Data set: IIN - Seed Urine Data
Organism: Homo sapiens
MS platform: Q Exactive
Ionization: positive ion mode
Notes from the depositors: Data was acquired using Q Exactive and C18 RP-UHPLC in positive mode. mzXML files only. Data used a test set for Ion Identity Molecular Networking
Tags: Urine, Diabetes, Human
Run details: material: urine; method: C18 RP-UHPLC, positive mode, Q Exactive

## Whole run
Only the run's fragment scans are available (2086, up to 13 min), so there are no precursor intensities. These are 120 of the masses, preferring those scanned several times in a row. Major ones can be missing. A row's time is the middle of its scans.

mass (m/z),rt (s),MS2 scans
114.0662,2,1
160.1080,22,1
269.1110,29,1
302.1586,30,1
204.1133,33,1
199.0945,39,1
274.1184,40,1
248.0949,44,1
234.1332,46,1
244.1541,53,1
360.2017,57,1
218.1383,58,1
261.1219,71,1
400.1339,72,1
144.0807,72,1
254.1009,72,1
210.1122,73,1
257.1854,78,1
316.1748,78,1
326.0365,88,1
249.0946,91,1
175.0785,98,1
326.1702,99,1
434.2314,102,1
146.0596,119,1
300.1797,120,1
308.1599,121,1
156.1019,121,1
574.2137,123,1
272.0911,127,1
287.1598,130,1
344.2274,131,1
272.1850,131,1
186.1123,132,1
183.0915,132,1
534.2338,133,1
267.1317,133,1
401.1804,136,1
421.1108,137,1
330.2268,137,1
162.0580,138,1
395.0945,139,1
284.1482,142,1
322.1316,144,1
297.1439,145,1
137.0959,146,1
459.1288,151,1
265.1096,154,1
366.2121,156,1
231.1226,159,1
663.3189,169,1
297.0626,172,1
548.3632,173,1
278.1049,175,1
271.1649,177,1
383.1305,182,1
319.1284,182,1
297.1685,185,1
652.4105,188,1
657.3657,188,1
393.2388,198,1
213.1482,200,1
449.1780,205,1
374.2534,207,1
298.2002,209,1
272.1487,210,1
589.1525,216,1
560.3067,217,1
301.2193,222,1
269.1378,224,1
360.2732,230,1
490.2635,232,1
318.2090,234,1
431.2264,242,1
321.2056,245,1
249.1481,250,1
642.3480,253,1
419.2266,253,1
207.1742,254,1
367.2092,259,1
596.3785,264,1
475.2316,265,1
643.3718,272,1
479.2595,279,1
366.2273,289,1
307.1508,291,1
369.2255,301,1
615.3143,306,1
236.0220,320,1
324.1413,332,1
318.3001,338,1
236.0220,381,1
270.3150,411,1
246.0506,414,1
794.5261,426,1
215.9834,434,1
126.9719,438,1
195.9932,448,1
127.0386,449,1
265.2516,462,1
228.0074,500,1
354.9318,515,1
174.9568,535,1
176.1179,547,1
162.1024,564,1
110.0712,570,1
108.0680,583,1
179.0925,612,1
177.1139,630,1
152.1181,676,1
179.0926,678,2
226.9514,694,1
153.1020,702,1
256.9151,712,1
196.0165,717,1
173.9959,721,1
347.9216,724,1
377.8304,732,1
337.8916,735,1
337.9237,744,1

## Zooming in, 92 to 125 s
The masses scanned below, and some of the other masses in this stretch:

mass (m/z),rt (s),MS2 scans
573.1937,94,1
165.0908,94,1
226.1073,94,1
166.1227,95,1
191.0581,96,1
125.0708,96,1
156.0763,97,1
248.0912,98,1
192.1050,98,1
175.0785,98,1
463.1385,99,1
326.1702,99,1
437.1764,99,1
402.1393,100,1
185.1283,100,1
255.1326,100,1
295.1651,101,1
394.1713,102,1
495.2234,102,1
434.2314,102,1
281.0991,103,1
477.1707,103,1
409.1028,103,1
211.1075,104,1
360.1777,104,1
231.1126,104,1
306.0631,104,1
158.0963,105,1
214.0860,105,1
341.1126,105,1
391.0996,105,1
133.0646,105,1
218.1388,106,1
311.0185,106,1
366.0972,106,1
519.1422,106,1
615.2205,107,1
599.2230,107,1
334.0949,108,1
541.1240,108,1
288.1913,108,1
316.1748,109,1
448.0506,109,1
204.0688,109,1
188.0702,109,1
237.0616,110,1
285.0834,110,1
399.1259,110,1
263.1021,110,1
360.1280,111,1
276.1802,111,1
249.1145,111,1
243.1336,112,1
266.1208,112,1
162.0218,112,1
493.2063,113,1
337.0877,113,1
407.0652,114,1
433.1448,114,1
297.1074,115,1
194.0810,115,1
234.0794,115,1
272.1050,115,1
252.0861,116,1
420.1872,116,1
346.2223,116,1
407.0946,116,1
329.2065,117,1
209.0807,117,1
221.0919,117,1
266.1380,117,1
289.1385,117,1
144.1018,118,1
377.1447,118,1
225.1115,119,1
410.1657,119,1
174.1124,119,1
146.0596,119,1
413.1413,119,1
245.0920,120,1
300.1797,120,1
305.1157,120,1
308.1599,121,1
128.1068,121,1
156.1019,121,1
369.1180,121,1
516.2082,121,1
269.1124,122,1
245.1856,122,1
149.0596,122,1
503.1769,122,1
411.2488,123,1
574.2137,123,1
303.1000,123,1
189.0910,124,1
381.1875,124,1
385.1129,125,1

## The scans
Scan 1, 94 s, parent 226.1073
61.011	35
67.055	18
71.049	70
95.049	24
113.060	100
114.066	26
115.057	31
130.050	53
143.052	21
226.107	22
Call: Composition C11H16NO4+; not identified further.
Fragment ions:
226.107 = C11H16NO4+ precursor
130.050 = C5H8NO3+
113.060 = C6H9O2+
95.049 = C6H7O+
71.049 = C4H7O+
67.055 = C5H7+

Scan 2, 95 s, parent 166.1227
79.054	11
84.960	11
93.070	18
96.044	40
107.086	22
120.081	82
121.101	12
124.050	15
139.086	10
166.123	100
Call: Composition C10H16NO+; not identified further.
Fragment ions:
166.123 = C10H16NO+ precursor
121.101 = C9H13+
120.081 = C8H10N+
107.086 = C8H11+
96.044 = C5H6NO+
93.070 = C7H9+
79.054 = C6H7+

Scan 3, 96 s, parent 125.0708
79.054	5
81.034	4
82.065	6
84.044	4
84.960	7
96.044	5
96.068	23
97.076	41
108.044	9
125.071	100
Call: C6H9N2O+; most likely C6H8N2O as [M+H]+. No structure assigned.
Fragment ions:
125.071 = C6H9N2O+ precursor
108.044 = C6H6NO+
97.076 = C5H9N2+
96.044 = C5H6NO+
84.044 = C4H6NO+
82.065 = C5H8N+
81.034 = C5H5O+

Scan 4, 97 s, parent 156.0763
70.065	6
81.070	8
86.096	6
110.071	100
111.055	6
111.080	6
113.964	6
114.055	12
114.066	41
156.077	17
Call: C6H10N3O2+; most likely C6H9N3O2 as [M+H]+. No structure assigned.
Possible structures for C6H9N3O2 [M+H]+ (probability):
49% histidine, NC(Cc1c[nH]cn1)C(=O)O
51% none of these
Fragment ions:
156.077 = C6H10N3O2+ precursor
114.066 = C4H8N3O+
114.055 = C5H8NO2+
111.055 = C5H7N2O+
110.071 = C5H8N3+
70.065 = C4H8N+

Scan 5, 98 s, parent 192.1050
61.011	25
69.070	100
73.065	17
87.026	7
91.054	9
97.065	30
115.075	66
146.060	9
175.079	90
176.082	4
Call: Composition C8H18NO2S+; not identified further.
Fragment ions:
175.079 = C8H15O2S+
115.075 = C6H11O2+
97.065 = C6H9O+
91.054 = C7H7+
87.026 = C4H7S+
73.065 = C4H9O+
69.070 = C5H9+
61.011 = C2H5S+

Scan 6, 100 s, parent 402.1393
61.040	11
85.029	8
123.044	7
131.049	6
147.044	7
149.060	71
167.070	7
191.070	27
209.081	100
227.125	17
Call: C17H24NO10+; most likely C17H20O10 as [M+NH4]+. No structure assigned.
Possible structures for C17H20O10 [M+NH4]+ (probability):
18% O=C1CCC(Cc2ccc(O)c(OC3OC(C(=O)O)C(O)C(O)C3O)c2)O1
10% O=C1CCC(Cc2ccc(OC3OC(C(=O)O)C(O)C(O)C3O)c(O)c2)O1
72% none of these
Fragment ions:
209.081 = C11H13O4+
191.070 = C11H11O3+
167.070 = C9H11O3+
149.060 = C9H9O2+
147.044 = C9H7O2+
131.049 = C9H7O+
123.044 = C7H7O2+
85.029 = C4H5O2+

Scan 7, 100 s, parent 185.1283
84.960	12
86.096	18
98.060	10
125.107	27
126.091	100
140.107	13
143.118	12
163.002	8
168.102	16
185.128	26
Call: Composition C9H17N2O2+; not identified further.
Fragment ions:
185.128 = C9H17N2O2+ precursor
168.102 = C9H14NO2+
143.118 = C7H15N2O+
140.107 = C8H14NO+
126.091 = C7H12NO+
125.107 = C7H13N2+
98.060 = C5H8NO+
86.096 = C5H12N+

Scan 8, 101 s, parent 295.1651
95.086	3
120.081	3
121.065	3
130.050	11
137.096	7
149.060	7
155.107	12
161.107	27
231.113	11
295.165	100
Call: Composition C15H23N2O4+; not identified further.
Fragment ions:
295.165 = C15H23N2O4+ precursor
231.113 = C13H15N2O2+
161.107 = C10H13N2+
155.107 = C9H15O2+
149.060 = C9H9O2+
137.096 = C9H13O+
130.050 = C5H8NO3+
121.065 = C8H9O+
120.081 = C8H10N+
95.086 = C7H11+

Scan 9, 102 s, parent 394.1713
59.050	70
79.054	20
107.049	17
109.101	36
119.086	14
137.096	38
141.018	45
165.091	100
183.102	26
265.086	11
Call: C16H28NO10+; most likely C16H24O10 as [M+NH4]+. No structure assigned.
Fragment ions:
183.102 = C10H15O3+
165.091 = C10H13O2+
141.018 = C6H5O4+
137.096 = C9H13O+
119.086 = C9H11+
109.101 = C8H13+
107.049 = C7H7O+
79.054 = C6H7+
59.050 = C3H7O+

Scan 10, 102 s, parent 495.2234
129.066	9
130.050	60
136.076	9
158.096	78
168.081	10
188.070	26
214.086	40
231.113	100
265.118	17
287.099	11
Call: Fragments with one fitting formula: 158.096 C11H12N+, 136.076 C8H10NO+, 130.050 C5H8NO3+, 129.066 C5H9N2O2+. Candidate ion formulas, none certain: C26H31N4O6+ 0.20.

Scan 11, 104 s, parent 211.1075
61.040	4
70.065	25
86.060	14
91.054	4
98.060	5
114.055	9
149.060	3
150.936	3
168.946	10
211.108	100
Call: C10H15N2O3+; most likely C10H14N2O3 as [M+H]+. No structure assigned. Class: Carboxylic acids and derivatives.
Possible structures for C10H14N2O3 [M+H]+ (probability):
26% Cyclic-Pro-hyp, O=C1C2CC(O)CN2C(=O)C2CCCN12
74% none of these
Fragment ions:
211.108 = C10H15N2O3+ precursor
149.060 = C9H9O2+
114.055 = C5H8NO2+
98.060 = C5H8NO+
91.054 = C7H7+
86.060 = C4H8NO+
70.065 = C4H8N+

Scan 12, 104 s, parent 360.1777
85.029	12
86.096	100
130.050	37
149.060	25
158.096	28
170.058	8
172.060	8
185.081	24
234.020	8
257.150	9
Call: C15H26N3O7+; most likely C15H25N3O7 as [M+H]+. No structure assigned.
Possible structures for C15H25N3O7 [M+H]+ (probability):
12% CC(=O)NC(CCC(=O)NC(CC(C)C)C(=O)NCC(=O)O)C(=O)O (in silico)
88% none of these
Fragment ions:
257.150 = C12H21N2O4+
185.081 = C9H13O4+
172.060 = C7H10NO4+
158.096 = C11H12N+
149.060 = C9H9O2+
130.050 = C5H8NO3+
86.096 = C5H12N+
85.029 = C4H5O2+

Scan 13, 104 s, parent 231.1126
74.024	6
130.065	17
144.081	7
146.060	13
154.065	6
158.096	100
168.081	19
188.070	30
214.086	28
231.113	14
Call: Tetrahydroharman-3-carboxylic acid, C13H14N2O2, [M+H]+, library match (level 2). SMILES CC1NC(C(=O)O)Cc2c1[nH]c1ccccc21. Belongs to Harmala alkaloids.
Fragment ions:
231.113 = C13H15N2O2+ precursor
214.086 = C13H12NO2+
188.070 = C11H10NO2+
168.081 = C12H10N+
158.096 = C11H12N+
154.065 = C11H8N+
146.060 = C9H8NO+
144.081 = C10H10N+
130.065 = C9H8N+ indolylmethyl (quinolinium)
74.024 = C2H4NO2+

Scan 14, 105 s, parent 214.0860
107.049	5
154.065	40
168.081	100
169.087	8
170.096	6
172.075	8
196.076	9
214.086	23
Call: Comes out with scan 13, and the two masses fit one molecule, C13H14N2O2, as [M+H]+ there and [M+H-NH3]+ here. So this ion is probably C13H12NO2+.
Fragment ions:
214.086 = C13H12NO2+ precursor
196.076 = C13H10NO+
172.075 = C11H10NO+
170.096 = C12H12N+
168.081 = C12H10N+
154.065 = C11H8N+
107.049 = C7H7O+

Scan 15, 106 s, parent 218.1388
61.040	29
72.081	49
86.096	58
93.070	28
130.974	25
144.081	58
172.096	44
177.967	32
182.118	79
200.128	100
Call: Tentative composition C10H20NO4+.
Fragment ions:
200.128 = C10H18NO3+
182.118 = C10H16NO2+
172.096 = C8H14NO3+
93.070 = C7H9+
86.096 = C5H12N+
72.081 = C4H10N+

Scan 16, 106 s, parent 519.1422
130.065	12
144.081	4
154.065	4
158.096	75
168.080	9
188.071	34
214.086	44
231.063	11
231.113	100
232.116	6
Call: Fragments with one fitting formula: 158.096 C11H12N+, 130.065 C9H8N+.

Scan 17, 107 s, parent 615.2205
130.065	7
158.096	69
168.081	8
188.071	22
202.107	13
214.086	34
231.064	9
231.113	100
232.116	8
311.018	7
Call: Fragments with one fitting formula: 158.096 C11H12N+, 130.065 C9H8N+.

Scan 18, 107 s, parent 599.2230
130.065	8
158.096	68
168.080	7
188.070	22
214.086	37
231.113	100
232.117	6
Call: Fragments with one fitting formula: 158.096 C11H12N+, 130.065 C9H8N+.

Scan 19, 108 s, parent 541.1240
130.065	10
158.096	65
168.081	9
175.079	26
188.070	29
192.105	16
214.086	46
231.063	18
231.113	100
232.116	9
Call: Fragments with one fitting formula: 158.096 C11H12N+, 130.065 C9H8N+.

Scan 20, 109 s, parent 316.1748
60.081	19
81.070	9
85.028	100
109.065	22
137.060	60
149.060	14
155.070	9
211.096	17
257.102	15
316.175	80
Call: CAR 8:2;O2, C15H25NO6, [M+H]+; acylcarnitine by its class-specific fragments.
Fragment ions:
316.175 = C15H26NO6+ precursor
257.102 = C12H17O6+
211.096 = C11H15O4+
155.070 = C8H11O3+
149.060 = C9H9O2+
137.060 = C8H9O2+
109.065 = C7H9O+
85.028 = C4H5O2+
81.070 = C6H9+
60.081 = C3H10N+

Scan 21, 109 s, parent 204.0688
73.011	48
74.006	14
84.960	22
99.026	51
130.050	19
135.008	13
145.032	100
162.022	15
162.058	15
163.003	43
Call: C8H14NO3S+; most likely C8H13NO3S as [M+H]+. No structure assigned. Class: Carboxylic acids and derivatives.
Possible structures for C8H13NO3S [M+H]+ (probability):
48% N-acetyl-S-allylcysteine, C=CCSCC(NC(C)=O)C(=O)O
52% none of these
Fragment ions:
162.058 = C6H12NO2S+
162.022 = C5H8NO3S+
145.032 = C6H9O2S+
130.050 = C5H8NO3+
99.026 = C5H7S+
74.006 = C2H4NS+
73.011 = C3H5S+

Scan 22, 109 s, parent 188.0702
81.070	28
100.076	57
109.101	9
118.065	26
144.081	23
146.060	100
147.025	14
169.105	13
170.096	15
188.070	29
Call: Composition C11H10NO2+; not identified further. May be an in-source fragment.
Fragment ions:
188.070 = C11H10NO2+ precursor
146.060 = C9H8NO+
144.081 = C10H10N+
118.065 = C8H8N+

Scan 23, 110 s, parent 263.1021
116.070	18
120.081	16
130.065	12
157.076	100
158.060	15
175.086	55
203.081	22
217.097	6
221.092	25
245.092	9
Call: C13H15N2O4+; most likely C13H14N2O4 as [M+H]+. No structure assigned. Class: Indoles and derivatives.
Possible structures for C13H14N2O4 [M+H]+ (probability):
40% CC(=O)N1C(C(=O)O)CC2(O)c3ccccc3NC12
16% 2-acetamido-3-(2-oxo-1,3-dihydroindol-3-yl)propanoic acid, CC(=O)NC(CC1C(=O)Nc2ccccc21)C(=O)O
44% none of these
Fragment ions:
245.092 = C13H13N2O3+
221.092 = C11H13N2O3+
217.097 = C12H13N2O2+
203.081 = C11H11N2O2+
175.086 = C10H11N2O+
158.060 = C10H8NO+
157.076 = C10H9N2+
130.065 = C9H8N+
120.081 = C8H10N+
116.070 = C5H10NO2+

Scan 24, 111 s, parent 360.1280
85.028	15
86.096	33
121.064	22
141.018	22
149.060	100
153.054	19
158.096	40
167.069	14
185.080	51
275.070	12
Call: Composition C15H22NO9+; not identified further. Class: Organooxygen compounds.
Fragment ions:
185.080 = C9H13O4+
167.069 = C9H11O3+
158.096 = C11H12N+
153.054 = C8H9O3+
149.060 = C9H9O2+
141.018 = C6H5O4+
121.064 = C8H9O+
85.028 = C4H5O2+

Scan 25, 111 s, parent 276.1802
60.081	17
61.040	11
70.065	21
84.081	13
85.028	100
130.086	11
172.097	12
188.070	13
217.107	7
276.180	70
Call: Lipid: CAR 6:0;O (C13H25NO5, [M+H]+).
Fragment ions:
276.180 = C13H26NO5+ precursor
217.107 = C10H17O5+
172.097 = C8H14NO3+
130.086 = C6H12NO2+
85.028 = C4H5O2+
84.081 = C5H10N+
70.065 = C4H8N+
60.081 = C3H10N+

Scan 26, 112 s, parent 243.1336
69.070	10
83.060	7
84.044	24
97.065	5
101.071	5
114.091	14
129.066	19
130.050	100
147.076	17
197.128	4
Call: Composition C11H19N2O4+; not identified further. Class: Carboxylic acids and derivatives.
Fragment ions:
197.128 = C10H17N2O2+
147.076 = C5H11N2O3+
130.050 = C5H8NO3+
129.066 = C5H9N2O2+
114.091 = C6H12NO+
101.071 = C4H9N2O+
97.065 = C6H9O+
84.044 = C4H6NO+
83.060 = C4H7N2+
69.070 = C5H9+

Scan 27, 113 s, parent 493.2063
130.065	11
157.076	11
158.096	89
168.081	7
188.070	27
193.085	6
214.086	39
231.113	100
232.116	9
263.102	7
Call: Fragments with one fitting formula: 158.096 C11H12N+, 157.076 C10H9N2+, 130.065 C9H8N+.

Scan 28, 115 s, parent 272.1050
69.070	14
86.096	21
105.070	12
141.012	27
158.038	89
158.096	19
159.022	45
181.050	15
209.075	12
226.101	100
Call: Losses from the precursor: CH2O2 to 226.101. Candidate ion formulas, none certain: C11H18N3O3S+ 0.55. If right, neutral C11H17N3O3S, [M+H]+. Under C11H18N3O3S+: peaks explained: 226.101 C10H16N3OS+, 209.075 C10H13N2OS+, 159.022 C5H7N2O2S+, 158.038 C5H8N3OS+, 141.012 C5H5N2OS+, 105.070 C8H9+, 86.096 C5H12N+, 69.070 C5H9+.

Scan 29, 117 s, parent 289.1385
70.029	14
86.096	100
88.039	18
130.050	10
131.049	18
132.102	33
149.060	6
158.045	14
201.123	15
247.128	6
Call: C12H21N2O6+; most likely C12H20N2O6 as [M+H]+. No structure assigned. Class: Carboxylic acids and derivatives.
Fragment ions:
247.128 = C10H19N2O5+
201.123 = C9H17N2O3+
158.045 = C6H8NO4+
149.060 = C9H9O2+
132.102 = C6H14NO2+
131.049 = C9H7O+
130.050 = C5H8NO3+
88.039 = C3H6NO2+
86.096 = C5H12N+
70.029 = C3H4NO+

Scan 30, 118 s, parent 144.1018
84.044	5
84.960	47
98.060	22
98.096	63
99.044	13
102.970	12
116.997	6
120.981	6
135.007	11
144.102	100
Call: Composition C7H14NO2+; not identified further.
Fragment ions:
144.102 = C7H14NO2+ precursor
99.044 = C5H7O2+
98.096 = C6H12N+
98.060 = C5H8NO+
84.044 = C4H6NO+

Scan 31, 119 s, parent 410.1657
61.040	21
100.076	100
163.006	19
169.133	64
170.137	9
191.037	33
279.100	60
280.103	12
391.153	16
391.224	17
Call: Composition C16H28NO11+; not identified further. A better scan would help confirm this. Some main peaks are unassigned, so the spectrum may be mixed.

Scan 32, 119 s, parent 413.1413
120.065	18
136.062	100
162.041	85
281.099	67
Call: N6-Threonylcarbamoyladenosine, C15H20N6O8, [M+H]+, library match (level 2). SMILES CC(O)C(NC(=O)Nc1ncnc2c1ncn2C1OC(CO)C(O)C1O)C(=O)O. Compound class: Purine nucleosides.
Fragment ions:
281.099 = C10H13N6O4+ (piece *n1cnc2c(NC(=O)NC(C(=O)O)C(C)O)ncnc21)
162.041 = C6H4N5O+
136.062 = C5H6N5+ protonated adenine
120.065 = C4H10NO3+ (piece *NC(C(=O)O)C(C)O)

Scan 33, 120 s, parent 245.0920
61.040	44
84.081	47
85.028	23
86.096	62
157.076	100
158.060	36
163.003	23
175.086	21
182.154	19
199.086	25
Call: Composition C13H13N2O3+; not identified further.
Fragment ions:
199.086 = C12H11N2O+
175.086 = C10H11N2O+
158.060 = C10H8NO+
157.076 = C10H9N2+
85.028 = C4H5O2+

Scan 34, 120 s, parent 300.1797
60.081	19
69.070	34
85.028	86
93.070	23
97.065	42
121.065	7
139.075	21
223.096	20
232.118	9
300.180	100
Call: Lipid: CAR 8:2;O (C15H25NO5, [M+H]+).
Fragment ions:
300.180 = C15H26NO5+ precursor
232.118 = C10H18NO5+
223.096 = C12H15O4+
139.075 = C8H11O2+
121.065 = C8H9O+
97.065 = C6H9O+
93.070 = C7H9+
85.028 = C4H5O2+
69.070 = C5H9+
60.081 = C3H10N+

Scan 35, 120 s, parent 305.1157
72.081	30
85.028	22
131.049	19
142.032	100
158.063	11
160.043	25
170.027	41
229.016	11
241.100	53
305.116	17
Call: Composition C12H21N2O5S+; not identified further. Class: Carboxylic acids and derivatives.
Fragment ions:
305.116 = C12H21N2O5S+ precursor
241.100 = C11H17N2O2S+
170.027 = C7H8NO2S+
160.043 = C6H10NO2S+
158.063 = C7H12NOS+
142.032 = C6H8NOS+
131.049 = C9H7O+
85.028 = C4H5O2+
72.081 = C4H10N+

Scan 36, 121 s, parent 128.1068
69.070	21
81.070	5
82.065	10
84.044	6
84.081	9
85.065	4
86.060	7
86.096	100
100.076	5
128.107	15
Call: Composition C7H14NO+; not identified further.
Possible structures (probability):
24% 3-Amino-5-methylhexanoic acid, CC(C)CC(N)CC(=O)O as [M+H-H2O]+
5% 4-butylazetidin-2-one, CCCCC1CC(=O)N1 as [M+H]+
4% 3-Amino-4-methylhexanoic acid, CCC(C)C(N)CC(=O)O as [M+H-H2O]+
3% 4-(2-methylpropyl)azetidin-2-one, CC(C)CC1CC(=O)N1 as [M+H]+
64% none of these
Fragment ions:
128.107 = C7H14NO+ precursor
100.076 = C5H10NO+
86.096 = C5H12N+
86.060 = C4H8NO+
85.065 = C5H9O+
84.081 = C5H10N+
84.044 = C4H6NO+
82.065 = C5H8N+
81.070 = C6H9+
69.070 = C5H9+

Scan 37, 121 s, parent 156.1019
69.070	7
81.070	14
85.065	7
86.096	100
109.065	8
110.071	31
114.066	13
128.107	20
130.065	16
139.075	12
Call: Composition C8H14NO2+; not identified further.
Possible structures (probability):
12% N-Acetyl-allo-isoleucine, CCC(C)C(NC(C)=O)C(=O)O as [M+H-H2O]+
7% 4-butyl-2-methyl-4H-1,3-oxazol-5-one, CCCCC1N=C(C)OC1=O as [M+H]+
6% N-acetyl-l-leucine, CC(=O)NC(CC(C)C)C(=O)O as [M+H-H2O]+
5% 4-[(2S)-butan-2-yl]-2-methyl-4H-1,3-oxazol-5-one, CCC(C)C1N=C(C)OC1=O as [M+H]+
4% 2-methyl-4-(2-methylpropyl)-4H-1,3-oxazol-5-one, CC1=NC(CC(C)C)C(=O)O1 as [M+H]+
66% none of these
Fragment ions:
139.075 = C8H11O2+
128.107 = C7H14NO+
109.065 = C7H9O+
86.096 = C5H12N+
85.065 = C5H9O+
81.070 = C6H9+
69.070 = C5H9+

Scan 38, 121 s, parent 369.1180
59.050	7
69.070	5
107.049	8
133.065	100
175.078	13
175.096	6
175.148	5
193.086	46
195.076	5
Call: Composition C17H21O9+; not identified further.
Possible structures (probability):
18% 5-(3'-hydroxyphenyl)-gamma-valerolactone-3'-O-glucuronide, O=C1CCC(Cc2cccc(OC3OC(C(=O)O)C(O)C(O)C3O)c2)O1 as [M+H]+
8% 5-(4'-hydroxyphenyl)-gamma-valerolactone 4'-glucuronide, O=C1CCC(Cc2ccc(OC3OC(C(=O)O)C(O)C(O)C3O)cc2)O1 as [M+H]+
4% O=C(CCC(O)Cc1cccc(O)c1)OC1OC(C(=O)O)C(O)C(O)C1O as [M+H-H2O]+
70% none of these
Fragment ions:
193.086 = C11H13O3+
175.148 = C13H19+
175.096 = C8H15O4+
133.065 = C9H9O+
107.049 = C7H7O+
69.070 = C5H9+
59.050 = C3H7O+

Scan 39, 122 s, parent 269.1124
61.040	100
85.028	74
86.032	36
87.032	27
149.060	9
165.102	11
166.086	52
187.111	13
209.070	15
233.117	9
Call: Fragments with one fitting formula: 165.102 C9H13N2O+, 85.028 C4H5O2+.

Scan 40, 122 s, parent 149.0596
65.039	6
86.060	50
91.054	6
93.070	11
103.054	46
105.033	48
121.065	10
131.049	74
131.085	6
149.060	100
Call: Composition C9H9O2+; not identified further. May be an in-source fragment.
Fragment ions:
149.060 = C9H9O2+ precursor
131.049 = C9H7O+
121.065 = C8H9O+
105.033 = C7H5O+
103.054 = C8H7+
93.070 = C7H9+
91.054 = C7H7+
65.039 = C5H5+

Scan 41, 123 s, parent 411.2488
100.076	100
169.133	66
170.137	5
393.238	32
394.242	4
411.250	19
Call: Tentative composition C21H35N2O6+.
Fragment ions:
411.250 = C21H35N2O6+ precursor
393.238 = C21H33N2O5+
169.133 = C9H17N2O+
100.076 = C5H10NO+

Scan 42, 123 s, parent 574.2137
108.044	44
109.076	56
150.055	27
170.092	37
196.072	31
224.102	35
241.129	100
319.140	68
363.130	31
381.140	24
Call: Fragments with one fitting formula: 170.092 C7H12N3O2+, 109.076 C6H9N2+, 108.044 C6H6NO+. Candidate ion formulas, none certain: C26H32N5O10+ 0.27.

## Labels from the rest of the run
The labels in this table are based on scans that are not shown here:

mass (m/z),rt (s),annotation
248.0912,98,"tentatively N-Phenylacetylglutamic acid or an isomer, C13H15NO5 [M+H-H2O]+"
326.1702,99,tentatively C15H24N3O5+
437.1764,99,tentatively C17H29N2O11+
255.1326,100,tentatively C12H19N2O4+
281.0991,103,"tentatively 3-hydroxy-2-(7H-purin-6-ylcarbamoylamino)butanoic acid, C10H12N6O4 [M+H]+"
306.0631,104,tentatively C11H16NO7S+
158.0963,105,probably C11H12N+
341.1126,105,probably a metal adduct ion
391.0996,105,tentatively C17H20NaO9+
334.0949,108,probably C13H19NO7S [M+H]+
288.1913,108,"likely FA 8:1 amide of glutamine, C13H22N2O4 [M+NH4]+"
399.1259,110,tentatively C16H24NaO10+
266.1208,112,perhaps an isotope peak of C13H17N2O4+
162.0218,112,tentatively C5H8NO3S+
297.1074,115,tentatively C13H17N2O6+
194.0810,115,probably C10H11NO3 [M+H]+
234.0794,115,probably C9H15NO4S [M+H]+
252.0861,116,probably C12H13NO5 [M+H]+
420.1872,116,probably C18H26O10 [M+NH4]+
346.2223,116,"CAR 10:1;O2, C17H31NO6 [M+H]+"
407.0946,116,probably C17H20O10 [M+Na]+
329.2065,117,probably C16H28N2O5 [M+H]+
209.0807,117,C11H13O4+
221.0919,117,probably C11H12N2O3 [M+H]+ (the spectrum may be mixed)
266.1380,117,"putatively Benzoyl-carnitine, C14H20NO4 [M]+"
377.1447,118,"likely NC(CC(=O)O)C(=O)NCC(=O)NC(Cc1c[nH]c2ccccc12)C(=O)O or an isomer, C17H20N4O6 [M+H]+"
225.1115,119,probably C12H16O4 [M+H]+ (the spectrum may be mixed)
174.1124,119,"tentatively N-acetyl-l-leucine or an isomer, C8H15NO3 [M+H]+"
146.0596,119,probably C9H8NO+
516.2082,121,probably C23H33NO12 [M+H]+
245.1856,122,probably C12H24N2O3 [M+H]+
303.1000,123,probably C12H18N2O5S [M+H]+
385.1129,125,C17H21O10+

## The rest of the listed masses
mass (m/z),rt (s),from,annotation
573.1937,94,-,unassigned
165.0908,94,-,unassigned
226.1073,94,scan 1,C11H16NO4+
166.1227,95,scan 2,C10H16NO+
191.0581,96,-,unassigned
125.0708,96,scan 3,probably C6H8N2O [M+H]+
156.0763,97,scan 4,probably C6H9N3O2 [M+H]+
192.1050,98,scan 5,C8H18NO2S+
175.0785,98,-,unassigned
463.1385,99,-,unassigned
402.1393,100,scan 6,probably C17H20O10 [M+NH4]+
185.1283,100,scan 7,C9H17N2O2+
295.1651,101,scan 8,C15H23N2O4+
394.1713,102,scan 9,probably C16H24O10 [M+NH4]+
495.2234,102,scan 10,unassigned
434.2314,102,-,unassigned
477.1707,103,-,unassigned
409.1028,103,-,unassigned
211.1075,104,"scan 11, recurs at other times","probably C10H14N2O3 [M+H]+ (perhaps background, or a peak's tail)"
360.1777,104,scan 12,probably C15H25N3O7 [M+H]+
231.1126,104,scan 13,"putatively Tetrahydroharman-3-carboxylic acid, C13H14N2O2 [M+H]+"
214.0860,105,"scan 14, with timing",probably [M+H-NH3]+ of the molecule that gives 231.1126 (putatively Tetrahydroharman-3-carboxylic acid)
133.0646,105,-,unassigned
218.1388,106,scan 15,tentatively C10H20NO4+
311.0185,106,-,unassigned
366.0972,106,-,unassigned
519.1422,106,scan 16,unassigned
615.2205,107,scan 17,unassigned
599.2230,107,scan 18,unassigned
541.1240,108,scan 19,unassigned
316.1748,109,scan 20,"CAR 8:2;O2, C15H25NO6 [M+H]+"
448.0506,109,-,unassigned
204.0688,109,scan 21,probably C8H13NO3S [M+H]+
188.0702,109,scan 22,C11H10NO2+
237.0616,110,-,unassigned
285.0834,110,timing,probably [M+Na]+ of the molecule that gives 263.1021 (C13H14N2O4)
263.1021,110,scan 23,probably C13H14N2O4 [M+H]+
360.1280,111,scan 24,C15H22NO9+
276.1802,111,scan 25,"CAR 6:0;O, C13H25NO5 [M+H]+"
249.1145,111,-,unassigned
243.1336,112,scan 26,C11H19N2O4+
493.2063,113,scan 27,unassigned
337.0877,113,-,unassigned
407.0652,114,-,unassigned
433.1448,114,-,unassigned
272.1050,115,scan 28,unassigned
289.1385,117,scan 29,probably C12H20N2O6 [M+H]+
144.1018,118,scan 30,C7H14NO2+
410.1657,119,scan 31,probably C16H28NO11+ (the spectrum may be mixed)
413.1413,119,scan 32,"putatively N6-Threonylcarbamoyladenosine, C15H20N6O8 [M+H]+"
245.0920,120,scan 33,C13H13N2O3+
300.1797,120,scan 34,"CAR 8:2;O, C15H25NO5 [M+H]+"
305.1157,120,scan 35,C12H21N2O5S+
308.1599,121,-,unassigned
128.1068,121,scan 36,C7H14NO+
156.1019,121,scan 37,C8H14NO2+
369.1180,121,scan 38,C17H21O9+
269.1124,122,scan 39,unassigned
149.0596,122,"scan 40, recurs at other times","C9H9O2+ (perhaps background, or a peak's tail)"
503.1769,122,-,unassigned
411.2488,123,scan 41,tentatively C21H35N2O6+
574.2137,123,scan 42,unassigned
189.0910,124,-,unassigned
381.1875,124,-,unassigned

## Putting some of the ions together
- At 104 s, 2 masses probably come from one molecule, putatively Tetrahydroharman-3-carboxylic acid (C13H14N2O2): 231.1126 [M+H]+ and 214.0860 [M+H-NH3]+.
- At 110 s, 2 masses probably come from one molecule, C13H14N2O4: 263.1021 [M+H]+ and 285.0834 [M+Na]+.